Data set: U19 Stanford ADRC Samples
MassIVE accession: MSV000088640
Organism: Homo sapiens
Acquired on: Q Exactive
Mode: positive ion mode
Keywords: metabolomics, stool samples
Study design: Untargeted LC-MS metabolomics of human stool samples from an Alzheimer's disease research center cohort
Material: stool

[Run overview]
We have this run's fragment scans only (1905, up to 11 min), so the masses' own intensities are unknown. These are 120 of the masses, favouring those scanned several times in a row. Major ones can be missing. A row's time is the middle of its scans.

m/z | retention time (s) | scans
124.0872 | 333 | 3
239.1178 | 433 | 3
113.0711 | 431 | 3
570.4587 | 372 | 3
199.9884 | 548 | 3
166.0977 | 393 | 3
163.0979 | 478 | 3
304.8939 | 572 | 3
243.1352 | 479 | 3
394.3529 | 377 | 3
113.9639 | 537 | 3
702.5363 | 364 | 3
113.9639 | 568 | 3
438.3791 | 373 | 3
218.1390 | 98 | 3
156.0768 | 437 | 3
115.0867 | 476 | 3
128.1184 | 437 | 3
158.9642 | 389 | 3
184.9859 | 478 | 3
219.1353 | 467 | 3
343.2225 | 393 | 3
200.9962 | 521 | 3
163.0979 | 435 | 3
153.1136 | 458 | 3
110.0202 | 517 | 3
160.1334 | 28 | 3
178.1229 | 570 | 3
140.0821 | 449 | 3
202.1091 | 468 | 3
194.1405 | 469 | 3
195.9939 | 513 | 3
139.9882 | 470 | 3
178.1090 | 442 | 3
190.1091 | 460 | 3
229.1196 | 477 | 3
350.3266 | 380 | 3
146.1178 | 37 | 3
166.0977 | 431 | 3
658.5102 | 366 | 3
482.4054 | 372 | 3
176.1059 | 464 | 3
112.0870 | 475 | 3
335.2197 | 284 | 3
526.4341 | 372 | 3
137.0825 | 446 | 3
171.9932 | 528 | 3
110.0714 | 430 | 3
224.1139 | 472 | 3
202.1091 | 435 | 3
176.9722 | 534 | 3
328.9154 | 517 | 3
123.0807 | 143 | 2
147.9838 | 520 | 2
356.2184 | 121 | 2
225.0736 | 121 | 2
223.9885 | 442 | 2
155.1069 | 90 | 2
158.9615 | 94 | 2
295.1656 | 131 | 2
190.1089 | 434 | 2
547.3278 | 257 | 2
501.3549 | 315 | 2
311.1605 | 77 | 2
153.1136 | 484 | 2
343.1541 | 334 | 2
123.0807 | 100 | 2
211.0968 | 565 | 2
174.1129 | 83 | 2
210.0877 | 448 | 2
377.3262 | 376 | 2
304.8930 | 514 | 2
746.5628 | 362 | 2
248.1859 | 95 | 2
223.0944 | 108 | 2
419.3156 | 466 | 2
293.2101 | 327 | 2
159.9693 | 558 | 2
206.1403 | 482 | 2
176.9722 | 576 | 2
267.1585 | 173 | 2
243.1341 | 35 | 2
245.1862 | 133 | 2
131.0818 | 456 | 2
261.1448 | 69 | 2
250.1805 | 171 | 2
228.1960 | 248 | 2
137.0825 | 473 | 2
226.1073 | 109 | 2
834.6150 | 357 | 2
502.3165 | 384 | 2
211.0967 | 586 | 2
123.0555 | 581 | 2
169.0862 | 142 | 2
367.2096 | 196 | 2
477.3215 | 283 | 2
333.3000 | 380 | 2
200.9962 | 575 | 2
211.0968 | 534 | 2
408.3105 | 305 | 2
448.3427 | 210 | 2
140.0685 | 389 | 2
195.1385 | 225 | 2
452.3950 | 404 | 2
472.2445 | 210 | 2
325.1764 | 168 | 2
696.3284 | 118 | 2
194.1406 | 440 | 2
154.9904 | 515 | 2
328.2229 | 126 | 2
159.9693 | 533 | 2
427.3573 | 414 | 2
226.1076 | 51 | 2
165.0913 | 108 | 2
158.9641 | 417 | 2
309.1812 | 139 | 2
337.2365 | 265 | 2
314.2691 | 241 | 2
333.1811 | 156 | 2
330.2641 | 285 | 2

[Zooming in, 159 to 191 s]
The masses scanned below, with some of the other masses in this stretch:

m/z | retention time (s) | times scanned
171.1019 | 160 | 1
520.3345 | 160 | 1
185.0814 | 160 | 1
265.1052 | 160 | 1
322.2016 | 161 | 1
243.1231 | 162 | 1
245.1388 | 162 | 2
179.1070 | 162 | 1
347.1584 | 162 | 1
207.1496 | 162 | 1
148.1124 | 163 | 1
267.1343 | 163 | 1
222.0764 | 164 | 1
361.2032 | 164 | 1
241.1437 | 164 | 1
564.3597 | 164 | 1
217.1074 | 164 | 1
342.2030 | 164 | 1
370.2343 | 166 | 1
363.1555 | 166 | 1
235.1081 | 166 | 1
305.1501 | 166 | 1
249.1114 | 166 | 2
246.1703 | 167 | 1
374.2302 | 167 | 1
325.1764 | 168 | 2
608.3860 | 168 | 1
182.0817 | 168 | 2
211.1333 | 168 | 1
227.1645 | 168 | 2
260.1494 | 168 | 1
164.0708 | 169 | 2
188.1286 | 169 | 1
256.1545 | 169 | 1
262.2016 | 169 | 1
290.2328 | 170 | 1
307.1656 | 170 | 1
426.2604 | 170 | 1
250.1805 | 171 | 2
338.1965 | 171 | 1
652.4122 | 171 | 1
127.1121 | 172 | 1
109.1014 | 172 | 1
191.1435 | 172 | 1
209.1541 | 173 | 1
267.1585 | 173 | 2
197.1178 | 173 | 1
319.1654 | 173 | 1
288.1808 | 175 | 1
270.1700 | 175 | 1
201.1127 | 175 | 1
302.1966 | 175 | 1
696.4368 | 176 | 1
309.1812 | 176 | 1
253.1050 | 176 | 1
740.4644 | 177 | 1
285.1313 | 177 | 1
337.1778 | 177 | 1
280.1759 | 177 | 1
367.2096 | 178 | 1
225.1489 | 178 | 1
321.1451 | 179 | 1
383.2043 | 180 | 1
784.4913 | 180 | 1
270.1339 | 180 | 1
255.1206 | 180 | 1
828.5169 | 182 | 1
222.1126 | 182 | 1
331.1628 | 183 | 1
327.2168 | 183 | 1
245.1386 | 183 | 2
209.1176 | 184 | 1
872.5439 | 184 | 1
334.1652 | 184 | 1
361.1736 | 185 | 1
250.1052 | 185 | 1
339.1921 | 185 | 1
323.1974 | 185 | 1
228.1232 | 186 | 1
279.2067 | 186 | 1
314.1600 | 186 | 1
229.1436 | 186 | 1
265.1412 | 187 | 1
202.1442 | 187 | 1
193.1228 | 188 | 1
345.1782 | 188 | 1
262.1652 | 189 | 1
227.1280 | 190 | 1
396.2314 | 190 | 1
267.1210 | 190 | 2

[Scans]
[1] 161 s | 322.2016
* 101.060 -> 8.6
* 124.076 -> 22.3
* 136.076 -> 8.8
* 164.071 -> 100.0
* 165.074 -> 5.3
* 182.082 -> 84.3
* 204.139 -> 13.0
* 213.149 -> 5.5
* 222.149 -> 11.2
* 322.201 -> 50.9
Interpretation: Ion formula C18H28NO4+; adduct and structure open.
Fragment ions: 322.201 precursor | 222.149 C13H20NO2+ | 213.149 C12H21O3+ | 204.139 C13H18NO+ | 182.082 C9H12NO3+ | 164.071 C9H10NO2+ | 136.076 C8H10NO+ | 124.076 C7H10NO+ | 101.060 C5H9O2+

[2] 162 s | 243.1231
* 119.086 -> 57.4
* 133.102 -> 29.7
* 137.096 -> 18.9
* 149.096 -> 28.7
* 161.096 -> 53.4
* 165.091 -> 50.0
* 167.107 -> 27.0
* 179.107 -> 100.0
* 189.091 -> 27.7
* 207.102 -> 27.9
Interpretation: Likely formula C12H18O5 ([M+H]+, ion C12H19O5+).
Fragment ions: 207.102 C12H15O3+ | 189.091 C12H13O2+ | 179.107 C11H15O2+ | 167.107 C10H15O2+ | 165.091 C10H13O2+ | 161.096 C11H13O+ | 149.096 C10H13O+ | 137.096 C9H13O+ | 133.102 C10H13+ | 119.086 C9H11+

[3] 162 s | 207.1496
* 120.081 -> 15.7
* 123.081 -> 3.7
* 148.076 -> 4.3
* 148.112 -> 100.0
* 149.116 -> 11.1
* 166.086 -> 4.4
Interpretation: Ion formula C12H19N2O+; adduct and structure open.
Fragment ions: 148.112 C10H14N+ | 148.076 C9H10NO+ | 120.081 C8H10N+

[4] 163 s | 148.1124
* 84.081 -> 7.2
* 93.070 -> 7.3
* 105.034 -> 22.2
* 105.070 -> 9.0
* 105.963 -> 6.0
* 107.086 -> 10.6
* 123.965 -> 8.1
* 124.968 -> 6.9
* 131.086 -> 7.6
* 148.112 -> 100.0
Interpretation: Tentative composition C10H14N+.
Fragment ions: 148.112 precursor | 131.086 C10H11+ | 107.086 C8H11+ | 105.070 C8H9+ | 93.070 C7H9+ | 84.081 C5H10N+

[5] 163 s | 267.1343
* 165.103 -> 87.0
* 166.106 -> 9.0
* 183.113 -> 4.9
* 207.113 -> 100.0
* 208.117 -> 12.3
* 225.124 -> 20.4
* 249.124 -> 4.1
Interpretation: Likely formula C13H18N2O4 ([M+H]+, ion C13H19N2O4+).
Fragment ions: 249.124 C13H17N2O3+ | 225.124 C11H17N2O3+ | 207.113 C11H15N2O2+ | 183.113 C9H15N2O2+ | 165.103 C9H13N2O+

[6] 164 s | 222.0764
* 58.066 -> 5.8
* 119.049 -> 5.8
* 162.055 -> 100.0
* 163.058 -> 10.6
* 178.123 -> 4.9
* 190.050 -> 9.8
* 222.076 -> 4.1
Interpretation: Likely formula C11H11NO4 ([M+H]+, ion C11H12NO4+).
Fragment ions: 222.076 precursor | 190.050 C10H8NO3+ | 162.055 C9H8NO2+ | 119.049 C8H7O+ | 58.066 C3H8N+

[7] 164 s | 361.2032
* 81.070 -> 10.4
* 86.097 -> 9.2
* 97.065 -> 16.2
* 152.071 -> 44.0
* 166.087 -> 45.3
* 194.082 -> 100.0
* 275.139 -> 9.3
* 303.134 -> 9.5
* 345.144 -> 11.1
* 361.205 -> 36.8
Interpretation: Low-mass fragments fit 152.071 C8H10NO2+, 97.065 C6H9O+, 86.097 C5H12N+, 81.070 C6H9+.

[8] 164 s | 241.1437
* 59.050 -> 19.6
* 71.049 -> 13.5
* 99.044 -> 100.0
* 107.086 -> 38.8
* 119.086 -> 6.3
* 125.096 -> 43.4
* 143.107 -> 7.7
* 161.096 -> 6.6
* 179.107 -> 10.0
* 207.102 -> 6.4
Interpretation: Likely formula C13H20O4 ([M+H]+, ion C13H21O4+).
Fragment ions: 207.102 C12H15O3+ | 179.107 C11H15O2+ | 161.096 C11H13O+ | 143.107 C8H15O2+ | 125.096 C8H13O+ | 119.086 C9H11+ | 107.086 C8H11+ | 99.044 C5H7O2+ | 71.049 C4H7O+ | 59.050 C3H7O+
Ranked candidates for C13H20O4 [M+H]+: 6,6-dimethylundecane-2,5,7,10-tetrone, CC(=O)CCC(=O)C(C)(C)C(=O)CCC(C)=O (in silico) (13%) | tridecane-2,5,9,12-tetrone, CC(=O)CCC(=O)CCCC(=O)CCC(C)=O (8%) | CC12CCC3(OO1)C(C)(C)CCC(=O)C3(C)O2 (3%) | something else (76%)

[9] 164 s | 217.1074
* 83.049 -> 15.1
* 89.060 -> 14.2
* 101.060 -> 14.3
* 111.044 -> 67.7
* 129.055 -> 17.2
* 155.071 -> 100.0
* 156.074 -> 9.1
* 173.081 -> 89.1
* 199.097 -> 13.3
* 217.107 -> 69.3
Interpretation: Ion formula C10H17O5+; adduct and structure open.
Fragment ions: 217.107 precursor | 199.097 C10H15O4+ | 173.081 C8H13O4+ | 155.071 C8H11O3+ | 129.055 C6H9O3+ | 111.044 C6H7O2+ | 101.060 C5H9O2+ | 89.060 C4H9O2+ | 83.049 C5H7O+

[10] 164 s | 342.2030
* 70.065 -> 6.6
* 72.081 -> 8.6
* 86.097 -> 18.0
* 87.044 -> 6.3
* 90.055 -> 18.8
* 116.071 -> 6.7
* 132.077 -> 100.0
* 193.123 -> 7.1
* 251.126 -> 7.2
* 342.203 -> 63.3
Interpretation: Likely formula C16H27N3O5 ([M+H]+, ion C16H28N3O5+).
Fragment ions: 342.203 precursor | 193.123 C12H17O2+ | 132.077 C4H10N3O2+ | 116.071 C5H10NO2+ | 90.055 C3H8NO2+ | 87.044 C4H7O2+ | 86.097 C5H12N+ | 72.081 C4H10N+ | 70.065 C4H8N+

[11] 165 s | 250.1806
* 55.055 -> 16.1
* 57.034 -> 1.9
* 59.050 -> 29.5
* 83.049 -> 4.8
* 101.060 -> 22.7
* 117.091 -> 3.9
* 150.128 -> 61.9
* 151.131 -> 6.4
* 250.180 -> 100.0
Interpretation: Ion formula C15H24NO2+; adduct and structure open.
Fragment ions: 250.180 precursor | 150.128 C10H16N+ | 117.091 C6H13O2+ | 101.060 C5H9O2+ | 83.049 C5H7O+ | 59.050 C3H7O+ | 55.055 C4H7+

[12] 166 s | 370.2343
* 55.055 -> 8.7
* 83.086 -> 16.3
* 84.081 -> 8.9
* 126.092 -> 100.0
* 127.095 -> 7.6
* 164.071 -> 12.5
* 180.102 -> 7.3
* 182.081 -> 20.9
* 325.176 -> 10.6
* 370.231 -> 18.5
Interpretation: Tentative formulas, best first: C18H32N3O5+ 0.59. The first would be C18H31N3O5 as [M+H]+. Assuming C18H32N3O5+: assigned ions: 325.176 C16H25N2O5+, 182.081 C9H12NO3+, 180.102 C10H14NO2+, 164.071 C9H10NO2+, 126.092 C7H12NO+, 84.081 C5H10N+, 83.086 C6H11+, 55.055 C4H7+.

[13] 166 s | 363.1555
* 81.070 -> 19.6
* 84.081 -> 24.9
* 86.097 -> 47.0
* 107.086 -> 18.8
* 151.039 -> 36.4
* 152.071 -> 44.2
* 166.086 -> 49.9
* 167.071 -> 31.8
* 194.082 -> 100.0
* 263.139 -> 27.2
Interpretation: Likely formula C18H22N2O6 ([M+H]+, ion C18H23N2O6+). This scan alone may not settle the call.
Fragment ions: 263.139 C14H19N2O3+ | 194.082 C10H12NO3+ | 167.071 C9H11O3+ | 166.086 C9H12NO2+ | 152.071 C8H10NO2+ | 151.039 C8H7O3+ | 107.086 C8H11+ | 86.097 C5H12N+ | 84.081 C5H10N+ | 81.070 C6H9+

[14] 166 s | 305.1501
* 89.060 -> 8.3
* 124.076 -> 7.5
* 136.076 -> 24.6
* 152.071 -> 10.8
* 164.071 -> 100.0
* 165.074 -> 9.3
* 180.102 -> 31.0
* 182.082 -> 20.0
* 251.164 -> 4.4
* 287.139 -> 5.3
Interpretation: Ion formula C16H21N2O4+; adduct and structure open.
Fragment ions: 287.139 C16H19N2O3+ | 182.082 C9H12NO3+ | 180.102 C10H14NO2+ | 164.071 C9H10NO2+ | 152.071 C8H10NO2+ | 136.076 C8H10NO+ | 124.076 C7H10NO+

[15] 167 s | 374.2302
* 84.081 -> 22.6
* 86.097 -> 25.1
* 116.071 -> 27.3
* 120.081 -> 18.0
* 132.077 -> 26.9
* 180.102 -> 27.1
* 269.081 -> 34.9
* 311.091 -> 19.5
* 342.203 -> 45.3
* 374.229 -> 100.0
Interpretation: Low-mass fragments fit 120.081 C8H10N+, 116.071 C5H10NO2+, 86.097 C5H12N+, 84.081 C5H10N+.

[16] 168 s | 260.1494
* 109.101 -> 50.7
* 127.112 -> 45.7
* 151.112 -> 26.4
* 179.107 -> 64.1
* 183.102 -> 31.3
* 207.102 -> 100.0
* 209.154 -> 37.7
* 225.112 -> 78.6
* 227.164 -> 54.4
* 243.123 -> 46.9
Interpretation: Likely formula C12H18O5 ([M+NH4]+, ion C12H22NO5+).
Fragment ions: 243.123 C12H19O5+ | 225.112 C12H17O4+ | 207.102 C12H15O3+ | 183.102 C10H15O3+ | 179.107 C11H15O2+ | 151.112 C10H15O+ | 127.112 C8H15O+ | 109.101 C8H13+

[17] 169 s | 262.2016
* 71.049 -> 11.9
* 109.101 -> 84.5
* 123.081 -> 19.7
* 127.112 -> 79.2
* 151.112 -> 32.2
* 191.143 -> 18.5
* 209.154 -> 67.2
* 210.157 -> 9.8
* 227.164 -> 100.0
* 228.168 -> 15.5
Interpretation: Likely formula C13H24O4 ([M+NH4]+, ion C13H28NO4+).
Fragment ions: 227.164 C13H23O3+ | 209.154 C13H21O2+ | 191.143 C13H19O+ | 151.112 C10H15O+ | 127.112 C8H15O+ | 123.081 C8H11O+ | 109.101 C8H13+ | 71.049 C4H7O+
Ranked candidates for C13H24O4 [M+NH4]+: CC(=O)CCC(O)C1(C)CCC(C(C)(C)O)O1 (11%) | something else (89%)

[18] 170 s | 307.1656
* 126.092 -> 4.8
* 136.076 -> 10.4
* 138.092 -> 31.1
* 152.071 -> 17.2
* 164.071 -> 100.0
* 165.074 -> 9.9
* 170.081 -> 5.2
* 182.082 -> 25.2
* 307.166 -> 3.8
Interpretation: Ion formula C16H23N2O4+; adduct and structure open.
Fragment ions: 307.166 precursor | 182.082 C9H12NO3+ | 170.081 C8H12NO3+ | 164.071 C9H10NO2+ | 152.071 C8H10NO2+ | 138.092 C8H12NO+ | 136.076 C8H10NO+ | 126.092 C7H12NO+

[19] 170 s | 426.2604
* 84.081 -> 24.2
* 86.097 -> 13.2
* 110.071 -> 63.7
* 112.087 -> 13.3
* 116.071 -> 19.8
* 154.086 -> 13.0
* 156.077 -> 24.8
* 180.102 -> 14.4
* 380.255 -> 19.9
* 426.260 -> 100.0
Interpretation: Level 4: C21H35N3O6 | [M+H]+.
Fragment ions: 426.260 precursor | 380.255 C20H34N3O4+ | 180.102 C10H14NO2+ | 156.077 C6H10N3O2+ | 154.086 C8H12NO2+ | 116.071 C5H10NO2+ | 112.087 C5H10N3+ | 110.071 C5H8N3+ | 86.097 C5H12N+ | 84.081 C5H10N+

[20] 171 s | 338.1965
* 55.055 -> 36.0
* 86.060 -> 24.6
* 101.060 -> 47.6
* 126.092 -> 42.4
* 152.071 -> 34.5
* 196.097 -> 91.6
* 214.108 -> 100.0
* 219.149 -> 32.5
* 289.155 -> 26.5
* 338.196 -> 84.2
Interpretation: Tentative composition C18H28NO5+.
Fragment ions: 338.196 precursor | 214.108 C10H16NO4+ | 196.097 C10H14NO3+ | 152.071 C8H10NO2+ | 126.092 C7H12NO+ | 101.060 C5H9O2+ | 86.060 C4H8NO+ | 55.055 C4H7+

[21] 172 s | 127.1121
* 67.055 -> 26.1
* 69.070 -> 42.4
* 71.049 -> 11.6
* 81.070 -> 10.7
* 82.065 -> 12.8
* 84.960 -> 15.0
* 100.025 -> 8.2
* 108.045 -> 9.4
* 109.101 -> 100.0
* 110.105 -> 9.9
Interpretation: Ion formula C8H15O+; adduct and structure open.
Fragment ions: 109.101 C8H13+ | 81.070 C6H9+ | 71.049 C4H7O+ | 69.070 C5H9+ | 67.055 C5H7+
Ranked candidates for C8H14O [M+H]+: sulcatone, CC(=O)CCC=C(C)C (17%) | 5-Octen-2-one, CCC=CCCC(C)=O (5%) | 5-Methyl-5-hepten-2-one, CC=C(C)CCC(C)=O (5%) | something else (73%)

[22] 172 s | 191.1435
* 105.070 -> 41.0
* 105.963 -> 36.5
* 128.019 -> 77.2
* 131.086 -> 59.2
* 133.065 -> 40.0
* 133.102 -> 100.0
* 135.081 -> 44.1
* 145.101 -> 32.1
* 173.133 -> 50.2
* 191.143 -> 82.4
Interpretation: Ion formula C13H19O+; adduct and structure open.
Fragment ions: 191.143 precursor | 173.133 C13H17+ | 145.101 C11H13+ | 135.081 C9H11O+ | 133.102 C10H13+ | 133.065 C9H9O+ | 131.086 C10H11+ | 105.070 C8H9+

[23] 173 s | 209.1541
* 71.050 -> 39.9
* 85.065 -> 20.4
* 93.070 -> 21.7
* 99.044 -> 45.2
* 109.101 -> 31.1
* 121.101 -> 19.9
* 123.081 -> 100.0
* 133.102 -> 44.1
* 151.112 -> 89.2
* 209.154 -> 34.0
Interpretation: Comes out with scan 17, and together they fit one molecule, C13H24O4, as [M+NH4]+ there and [M+H-2H2O]+ here. So this ion is probably C13H21O2+.
Fragment ions: 209.154 precursor | 151.112 C10H15O+ | 133.102 C10H13+ | 123.081 C8H11O+ | 121.101 C9H13+ | 109.101 C8H13+ | 99.044 C5H7O2+ | 93.070 C7H9+ | 85.065 C5H9O+ | 71.050 C4H7O+

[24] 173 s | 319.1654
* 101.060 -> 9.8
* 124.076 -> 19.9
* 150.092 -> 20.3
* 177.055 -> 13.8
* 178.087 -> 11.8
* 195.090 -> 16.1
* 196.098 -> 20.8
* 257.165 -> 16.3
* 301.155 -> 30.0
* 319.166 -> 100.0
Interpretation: Likely formula C17H22N2O4 ([M+H]+, ion C17H23N2O4+).
Fragment ions: 319.166 precursor | 301.155 C17H21N2O3+ | 257.165 C16H21N2O+ | 196.098 C10H14NO3+ | 195.090 C10H13NO3+• | 178.087 C10H12NO2+ | 177.055 C10H9O3+ | 150.092 C9H12NO+ | 124.076 C7H10NO+ | 101.060 C5H9O2+

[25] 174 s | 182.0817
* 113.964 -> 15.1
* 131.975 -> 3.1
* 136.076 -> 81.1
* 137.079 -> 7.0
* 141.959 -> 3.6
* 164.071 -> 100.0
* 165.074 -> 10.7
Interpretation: Likely formula C9H11NO3 ([M+H]+, ion C9H12NO3+).
Fragment ions: 164.071 C9H10NO2+ | 136.076 C8H10NO+

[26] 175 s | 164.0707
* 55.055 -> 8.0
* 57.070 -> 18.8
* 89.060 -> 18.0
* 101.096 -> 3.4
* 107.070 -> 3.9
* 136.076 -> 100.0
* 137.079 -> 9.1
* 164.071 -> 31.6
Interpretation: Ion formula C9H10NO2+; adduct and structure open.
Fragment ions: 164.071 precursor | 136.076 C8H10NO+ | 55.055 C4H7+

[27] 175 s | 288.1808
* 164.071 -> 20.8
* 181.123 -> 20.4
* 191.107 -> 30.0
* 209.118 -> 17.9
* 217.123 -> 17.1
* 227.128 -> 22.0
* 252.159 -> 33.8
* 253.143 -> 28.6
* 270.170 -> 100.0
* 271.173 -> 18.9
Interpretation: Ion formula C14H26NO5+; adduct and structure open.
Fragment ions: 270.170 C14H24NO4+ | 253.143 C14H21O4+ | 252.159 C14H22NO3+ | 227.128 C12H19O4+ | 217.123 C14H17O2+ | 209.118 C12H17O3+ | 191.107 C12H15O2+ | 181.123 C11H17O2+
Ranked candidates for C14H25NO5 [M+H]+: O=C(O)CCCCCCCC(=O)CCC(=O)NCCO (10%) | something else (90%)

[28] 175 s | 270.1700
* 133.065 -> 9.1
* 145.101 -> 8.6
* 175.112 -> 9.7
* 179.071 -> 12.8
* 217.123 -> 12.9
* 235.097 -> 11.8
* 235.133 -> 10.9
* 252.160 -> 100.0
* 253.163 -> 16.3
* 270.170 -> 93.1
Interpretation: Tentative composition C14H24NO4+.
Fragment ions: 270.170 precursor | 252.160 C14H22NO3+ | 235.133 C14H19O3+ | 217.123 C14H17O2+ | 175.112 C12H15O+ | 145.101 C11H13+ | 133.065 C9H9O+

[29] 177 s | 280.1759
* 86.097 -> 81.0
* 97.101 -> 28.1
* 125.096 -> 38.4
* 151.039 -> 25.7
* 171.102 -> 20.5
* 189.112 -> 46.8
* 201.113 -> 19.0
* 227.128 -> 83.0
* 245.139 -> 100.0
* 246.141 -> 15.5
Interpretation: Ion formula C12H26NO6+; adduct and structure open.
Fragment ions: 245.139 C12H21O5+ | 227.128 C12H19O4+ | 201.113 C10H17O4+ | 189.112 C9H17O4+ | 171.102 C9H15O3+ | 151.039 C8H7O3+ | 125.096 C8H13O+ | 97.101 C7H13+

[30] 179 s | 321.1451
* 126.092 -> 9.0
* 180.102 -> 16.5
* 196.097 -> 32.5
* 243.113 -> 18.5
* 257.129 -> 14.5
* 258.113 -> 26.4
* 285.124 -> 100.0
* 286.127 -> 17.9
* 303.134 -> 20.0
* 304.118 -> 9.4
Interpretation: Tentative composition C16H21N2O5+.
Fragment ions: 304.118 C16H18NO5+ | 303.134 C16H19N2O4+ | 285.124 C16H17N2O3+ | 258.113 C15H16NO3+ | 257.129 C15H17N2O2+ | 243.113 C14H15N2O2+ | 196.097 C10H14NO3+ | 180.102 C10H14NO2+ | 126.092 C7H12NO+

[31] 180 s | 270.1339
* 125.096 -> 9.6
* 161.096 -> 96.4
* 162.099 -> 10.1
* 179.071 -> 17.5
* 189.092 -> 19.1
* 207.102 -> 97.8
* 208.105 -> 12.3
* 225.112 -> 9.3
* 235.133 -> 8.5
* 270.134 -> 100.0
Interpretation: Likely formula C13H16O5 ([M+NH4]+, ion C13H20NO5+).
Fragment ions: 270.134 precursor | 225.112 C12H17O4+ | 207.102 C12H15O3+ | 189.092 C12H13O2+ | 179.071 C10H11O3+ | 161.096 C11H13O+ | 125.096 C8H13O+

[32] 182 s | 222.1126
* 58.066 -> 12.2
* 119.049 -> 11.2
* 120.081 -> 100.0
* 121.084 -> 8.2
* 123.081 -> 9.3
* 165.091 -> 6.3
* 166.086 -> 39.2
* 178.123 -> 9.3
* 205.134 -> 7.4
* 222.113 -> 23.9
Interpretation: C12H15NO3, [M+H]+: CCC(=O)NC(Cc1ccccc1)C(=O)O or an isomer (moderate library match).
Fragment ions: 222.113 precursor | 166.086 C9H12NO2+ | 120.081 C8H10N+ | 58.066 C3H8N+

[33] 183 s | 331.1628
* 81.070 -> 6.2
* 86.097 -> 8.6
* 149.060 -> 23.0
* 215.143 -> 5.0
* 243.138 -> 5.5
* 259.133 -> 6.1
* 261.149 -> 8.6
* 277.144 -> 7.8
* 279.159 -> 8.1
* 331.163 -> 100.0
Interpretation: Low-mass fragments fit 86.097 C5H12N+, 81.070 C6H9+.

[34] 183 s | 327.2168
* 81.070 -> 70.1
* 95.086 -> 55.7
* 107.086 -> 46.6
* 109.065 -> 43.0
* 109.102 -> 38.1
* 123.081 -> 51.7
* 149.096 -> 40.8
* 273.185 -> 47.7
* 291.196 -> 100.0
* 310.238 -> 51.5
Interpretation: Ion formula C18H31O5+; adduct and structure open.
Fragment ions: 291.196 C18H27O3+ | 273.185 C18H25O2+ | 149.096 C10H13O+ | 123.081 C8H11O+ | 109.102 C8H13+ | 109.065 C7H9O+ | 107.086 C8H11+ | 95.086 C7H11+ | 81.070 C6H9+

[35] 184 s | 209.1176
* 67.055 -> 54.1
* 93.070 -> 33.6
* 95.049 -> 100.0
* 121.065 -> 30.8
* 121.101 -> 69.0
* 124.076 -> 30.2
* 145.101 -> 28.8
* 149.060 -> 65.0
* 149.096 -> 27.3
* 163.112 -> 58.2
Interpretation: Ion formula C12H17O3+; adduct and structure open.
Fragment ions: 163.112 C11H15O+ | 149.096 C10H13O+ | 149.060 C9H9O2+ | 145.101 C11H13+ | 121.101 C9H13+ | 121.065 C8H9O+ | 95.049 C6H7O+ | 93.070 C7H9+ | 67.055 C5H7+

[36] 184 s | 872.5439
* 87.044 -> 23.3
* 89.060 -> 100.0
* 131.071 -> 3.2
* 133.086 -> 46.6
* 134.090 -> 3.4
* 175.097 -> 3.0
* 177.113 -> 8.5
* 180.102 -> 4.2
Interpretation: Likely OCCOCCOCCOCCOCCOCCOCCOCCOCCOCCOCCOCCOCCOCCOCCOCCOCCOCCOCCO (C38H78O20, [M+NH4]+).
Fragment ions: 180.102 C10H14NO2+ | 177.113 C8H17O4+ (*CCOCCOCCOCCO) | 133.086 C6H13O3+ (*CCOCCOCCO) | 89.060 C4H9O2+ (*CCOCCO) | 87.044 C4H7O2+
Ranked candidates for C38H78O20 [M+NH4]+: OCCOCCOCCOCCOCCOCCOCCOCCOCCOCCOCCOCCOCCOCCOCCOCCOCCOCCOCCO (72%) | something else (28%)

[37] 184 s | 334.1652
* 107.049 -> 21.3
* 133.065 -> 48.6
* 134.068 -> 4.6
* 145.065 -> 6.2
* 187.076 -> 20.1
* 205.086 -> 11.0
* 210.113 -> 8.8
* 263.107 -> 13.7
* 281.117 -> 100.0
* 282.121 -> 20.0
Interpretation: Likely formula C18H20O5 ([M+NH4]+, ion C18H24NO5+).
Fragment ions: 281.117 C18H17O3+ | 263.107 C18H15O2+ | 210.113 C11H16NO3+ | 205.086 C12H13O3+ | 187.076 C12H11O2+ | 145.065 C10H9O+ | 133.065 C9H9O+ | 107.049 C7H7O+

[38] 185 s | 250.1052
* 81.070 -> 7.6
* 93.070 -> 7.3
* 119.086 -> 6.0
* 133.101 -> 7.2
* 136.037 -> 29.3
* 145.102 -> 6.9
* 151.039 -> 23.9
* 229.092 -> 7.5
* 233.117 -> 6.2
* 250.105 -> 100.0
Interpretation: Tentative composition C11H17NNaO4+.
Fragment ions: 250.105 precursor | 151.039 C8H7O3+ | 136.037 C5H7NNaO2+ | 133.101 C10H13+ | 119.086 C9H11+ | 93.070 C7H9+ | 81.070 C6H9+

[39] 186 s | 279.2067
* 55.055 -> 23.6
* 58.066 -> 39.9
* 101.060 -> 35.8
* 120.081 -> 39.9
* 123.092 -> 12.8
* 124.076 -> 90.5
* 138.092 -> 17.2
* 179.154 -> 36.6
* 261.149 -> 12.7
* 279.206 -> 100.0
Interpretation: Tentative composition C16H27N2O2+.
Fragment ions: 279.206 precursor | 179.154 C11H19N2+ | 138.092 C8H12NO+ | 124.076 C7H10NO+ | 123.092 C7H11N2+ | 120.081 C8H10N+ | 101.060 C5H9O2+ | 58.066 C3H8N+ | 55.055 C4H7+

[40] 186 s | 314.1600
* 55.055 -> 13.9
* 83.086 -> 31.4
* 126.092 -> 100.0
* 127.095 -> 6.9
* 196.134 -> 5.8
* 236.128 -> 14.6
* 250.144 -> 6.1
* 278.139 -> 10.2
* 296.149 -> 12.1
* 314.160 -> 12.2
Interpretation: Ion formula C15H24NO6+; adduct and structure open.
Fragment ions: 314.160 precursor | 296.149 C15H22NO5+ | 278.139 C15H20NO4+ | 250.144 C14H20NO3+ | 236.128 C13H18NO3+ | 196.134 C11H18NO2+ | 126.092 C7H12NO+ | 83.086 C6H11+ | 55.055 C4H7+

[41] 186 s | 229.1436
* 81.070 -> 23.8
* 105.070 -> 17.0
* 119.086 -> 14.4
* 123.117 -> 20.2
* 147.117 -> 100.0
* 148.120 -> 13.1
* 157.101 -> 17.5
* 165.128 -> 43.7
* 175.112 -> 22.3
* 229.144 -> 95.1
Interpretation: Level 3: C12H20O4 | [M+H]+ | FA 12:2;O2 or isomer.
Fragment ions: 229.144 precursor | 175.112 C12H15O+ | 165.128 C11H17O+ | 157.101 C12H13+ | 147.117 C11H15+ | 123.117 C9H15+ | 119.086 C9H11+ | 105.070 C8H9+ | 81.070 C6H9+

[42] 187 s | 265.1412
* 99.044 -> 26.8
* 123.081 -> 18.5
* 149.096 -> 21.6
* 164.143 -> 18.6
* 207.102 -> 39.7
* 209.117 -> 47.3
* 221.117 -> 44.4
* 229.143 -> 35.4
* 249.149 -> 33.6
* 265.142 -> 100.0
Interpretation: Likely formula C13H22O4 ([M+Na]+, ion C13H22NaO4+). This ion alone may not settle the call.
Fragment ions: 265.142 precursor | 229.143 C12H21O4+ | 209.117 C12H17O3+ | 149.096 C10H13O+ | 123.081 C8H11O+ | 99.044 C5H7O2+

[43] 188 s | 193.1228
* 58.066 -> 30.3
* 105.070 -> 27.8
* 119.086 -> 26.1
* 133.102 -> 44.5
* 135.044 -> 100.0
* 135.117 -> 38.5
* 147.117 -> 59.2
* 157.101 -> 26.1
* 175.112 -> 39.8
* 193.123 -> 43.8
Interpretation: Elutes with scan 41, and the two masses fit one molecule, C12H20O4, as [M+H]+ there and [M+H-2H2O]+ here. The ion is then C12H17O2+.
Fragment ions: 193.123 precursor | 175.112 C12H15O+ | 157.101 C12H13+ | 147.117 C11H15+ | 135.117 C10H15+ | 135.044 C8H7O2+ | 133.102 C10H13+ | 119.086 C9H11+ | 105.070 C8H9+

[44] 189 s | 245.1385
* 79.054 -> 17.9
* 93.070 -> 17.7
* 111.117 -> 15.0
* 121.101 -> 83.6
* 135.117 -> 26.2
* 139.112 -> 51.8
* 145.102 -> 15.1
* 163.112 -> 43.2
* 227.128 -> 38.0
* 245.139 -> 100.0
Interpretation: Ion formula C12H21O5+; adduct and structure open.
Fragment ions: 245.139 precursor | 227.128 C12H19O4+ | 163.112 C11H15O+ | 145.102 C11H13+ | 139.112 C9H15O+ | 135.117 C10H15+ | 121.101 C9H13+ | 111.117 C8H15+ | 93.070 C7H9+ | 79.054 C6H7+

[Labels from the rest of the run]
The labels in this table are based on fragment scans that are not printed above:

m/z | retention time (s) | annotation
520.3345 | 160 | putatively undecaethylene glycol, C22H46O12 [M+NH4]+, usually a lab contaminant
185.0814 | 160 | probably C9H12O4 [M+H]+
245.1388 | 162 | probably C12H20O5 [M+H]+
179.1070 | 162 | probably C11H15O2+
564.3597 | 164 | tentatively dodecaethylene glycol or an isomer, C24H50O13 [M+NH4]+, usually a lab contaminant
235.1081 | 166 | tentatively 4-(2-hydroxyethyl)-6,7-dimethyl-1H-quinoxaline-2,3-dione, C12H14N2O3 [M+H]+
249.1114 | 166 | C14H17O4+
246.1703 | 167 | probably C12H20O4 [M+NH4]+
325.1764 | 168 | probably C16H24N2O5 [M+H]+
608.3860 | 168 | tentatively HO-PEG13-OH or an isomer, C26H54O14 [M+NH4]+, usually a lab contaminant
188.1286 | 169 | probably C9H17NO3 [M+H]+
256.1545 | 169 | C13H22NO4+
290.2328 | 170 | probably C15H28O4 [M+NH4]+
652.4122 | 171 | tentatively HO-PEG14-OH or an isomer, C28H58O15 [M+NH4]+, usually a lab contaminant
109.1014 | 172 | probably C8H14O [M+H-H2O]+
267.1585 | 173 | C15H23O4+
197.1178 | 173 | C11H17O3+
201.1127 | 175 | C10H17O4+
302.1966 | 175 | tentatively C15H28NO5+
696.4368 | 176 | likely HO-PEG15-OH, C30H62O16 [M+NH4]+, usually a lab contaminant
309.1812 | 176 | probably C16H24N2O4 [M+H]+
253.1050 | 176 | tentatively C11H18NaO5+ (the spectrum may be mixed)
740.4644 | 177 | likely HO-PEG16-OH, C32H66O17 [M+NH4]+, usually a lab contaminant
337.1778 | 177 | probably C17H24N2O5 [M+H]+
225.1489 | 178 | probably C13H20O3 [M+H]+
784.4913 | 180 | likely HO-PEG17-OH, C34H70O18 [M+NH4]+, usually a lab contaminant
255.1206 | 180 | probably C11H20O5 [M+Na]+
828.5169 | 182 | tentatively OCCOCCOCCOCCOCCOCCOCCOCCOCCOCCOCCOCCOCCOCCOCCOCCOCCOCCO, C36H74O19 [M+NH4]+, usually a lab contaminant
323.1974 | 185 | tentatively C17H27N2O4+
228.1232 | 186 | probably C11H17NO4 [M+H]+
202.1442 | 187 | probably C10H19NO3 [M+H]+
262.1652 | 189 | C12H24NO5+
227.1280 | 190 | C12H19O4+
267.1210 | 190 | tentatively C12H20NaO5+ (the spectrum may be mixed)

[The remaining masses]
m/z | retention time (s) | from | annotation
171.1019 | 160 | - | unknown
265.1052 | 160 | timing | probably [M+Na]+ of the molecule that gives 243.1231 (C12H18O5)
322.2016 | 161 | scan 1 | C18H28NO4+
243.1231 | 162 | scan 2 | probably C12H18O5 [M+H]+
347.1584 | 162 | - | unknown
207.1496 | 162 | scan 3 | C12H19N2O+
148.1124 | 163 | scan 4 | tentatively C10H14N+
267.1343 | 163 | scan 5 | probably C13H18N2O4 [M+H]+
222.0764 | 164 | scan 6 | probably C11H11NO4 [M+H]+
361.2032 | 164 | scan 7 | unknown
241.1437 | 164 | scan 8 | probably C13H20O4 [M+H]+
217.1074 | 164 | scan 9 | C10H17O5+
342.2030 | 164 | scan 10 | probably C16H27N3O5 [M+H]+
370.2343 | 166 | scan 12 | unknown
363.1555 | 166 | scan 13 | probably C18H22N2O6 [M+H]+
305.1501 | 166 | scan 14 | C16H21N2O4+
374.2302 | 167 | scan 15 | unknown
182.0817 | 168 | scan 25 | probably C9H11NO3 [M+H]+
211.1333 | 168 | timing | probably [M+H-H2O]+ of the molecule that gives 246.1703 (C12H20O4)
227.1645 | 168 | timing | probably [M+H-H2O]+ of the molecule that gives 262.2016 (C13H24O4)
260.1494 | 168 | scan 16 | probably C12H18O5 [M+NH4]+
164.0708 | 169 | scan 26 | C9H10NO2+
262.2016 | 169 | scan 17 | probably C13H24O4 [M+NH4]+
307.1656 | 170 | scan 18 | C16H23N2O4+
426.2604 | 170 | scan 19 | probably C21H35N3O6 [M+H]+
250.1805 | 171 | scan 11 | C15H24NO2+
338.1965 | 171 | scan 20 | tentatively C18H28NO5+
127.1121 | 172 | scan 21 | C8H15O+
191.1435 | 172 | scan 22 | C13H19O+
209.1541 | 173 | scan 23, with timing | probably [M+H-2H2O]+ of the molecule that gives 262.2016 (C13H24O4)
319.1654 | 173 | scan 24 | probably C17H22N2O4 [M+H]+
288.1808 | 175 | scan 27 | C14H26NO5+
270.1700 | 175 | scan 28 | tentatively C14H24NO4+
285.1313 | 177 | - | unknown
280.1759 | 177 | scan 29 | C12H26NO6+
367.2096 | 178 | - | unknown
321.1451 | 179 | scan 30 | tentatively C16H21N2O5+
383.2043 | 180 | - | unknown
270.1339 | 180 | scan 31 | probably C13H16O5 [M+NH4]+
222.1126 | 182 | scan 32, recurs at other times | tentatively CCC(=O)NC(Cc1ccccc1)C(=O)O or an isomer, C12H15NO3 [M+H]+ (perhaps background, or a peak's tail)
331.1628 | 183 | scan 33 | unknown
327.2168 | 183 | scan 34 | C18H31O5+
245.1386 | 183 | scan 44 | C12H21O5+
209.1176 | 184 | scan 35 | C12H17O3+
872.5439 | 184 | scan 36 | likely OCCOCCOCCOCCOCCOCCOCCOCCOCCOCCOCCOCCOCCOCCOCCOCCOCCOCCOCCO, C38H78O20 [M+NH4]+, usually a lab contaminant
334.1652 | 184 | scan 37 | probably C18H20O5 [M+NH4]+
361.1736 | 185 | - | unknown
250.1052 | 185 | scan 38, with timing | probably [M+Na]+ of the molecule that gives 228.1232 (C11H17NO4)
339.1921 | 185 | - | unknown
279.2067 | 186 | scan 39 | tentatively C16H27N2O2+
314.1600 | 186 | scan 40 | C15H24NO6+
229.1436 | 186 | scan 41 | tentatively FA 12:2;O2 or an isomer, C12H20O4 [M+H]+
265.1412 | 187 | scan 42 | probably C13H22O4 [M+Na]+
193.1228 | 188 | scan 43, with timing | probably [M+H-2H2O]+ of the molecule that gives 229.1436 (tentatively FA 12:2;O2 or an isomer)
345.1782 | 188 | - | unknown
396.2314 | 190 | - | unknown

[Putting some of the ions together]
- At 162 s, 2 masses probably come from one molecule, C12H18O5: 243.1231 [M+H]+ and 265.1052 [M+Na]+.
- At 167 s, 2 masses probably come from one molecule, C12H20O4: 246.1703 [M+NH4]+ and 211.1333 [M+H-H2O]+.
- At 169 s, 3 masses probably come from one molecule, C13H24O4: 262.2016 [M+NH4]+, 227.1645 [M+H-H2O]+ and 209.1541 [M+H-2H2O]+.
- At 186 s, 2 masses probably come from one molecule, C11H17NO4: 228.1232 [M+H]+ and 250.1052 [M+Na]+.
- At 186 s, 2 masses probably come from one molecule, tentatively FA 12:2;O2 or an isomer (C12H20O4): 229.1436 [M+H]+ and 193.1228 [M+H-2H2O]+.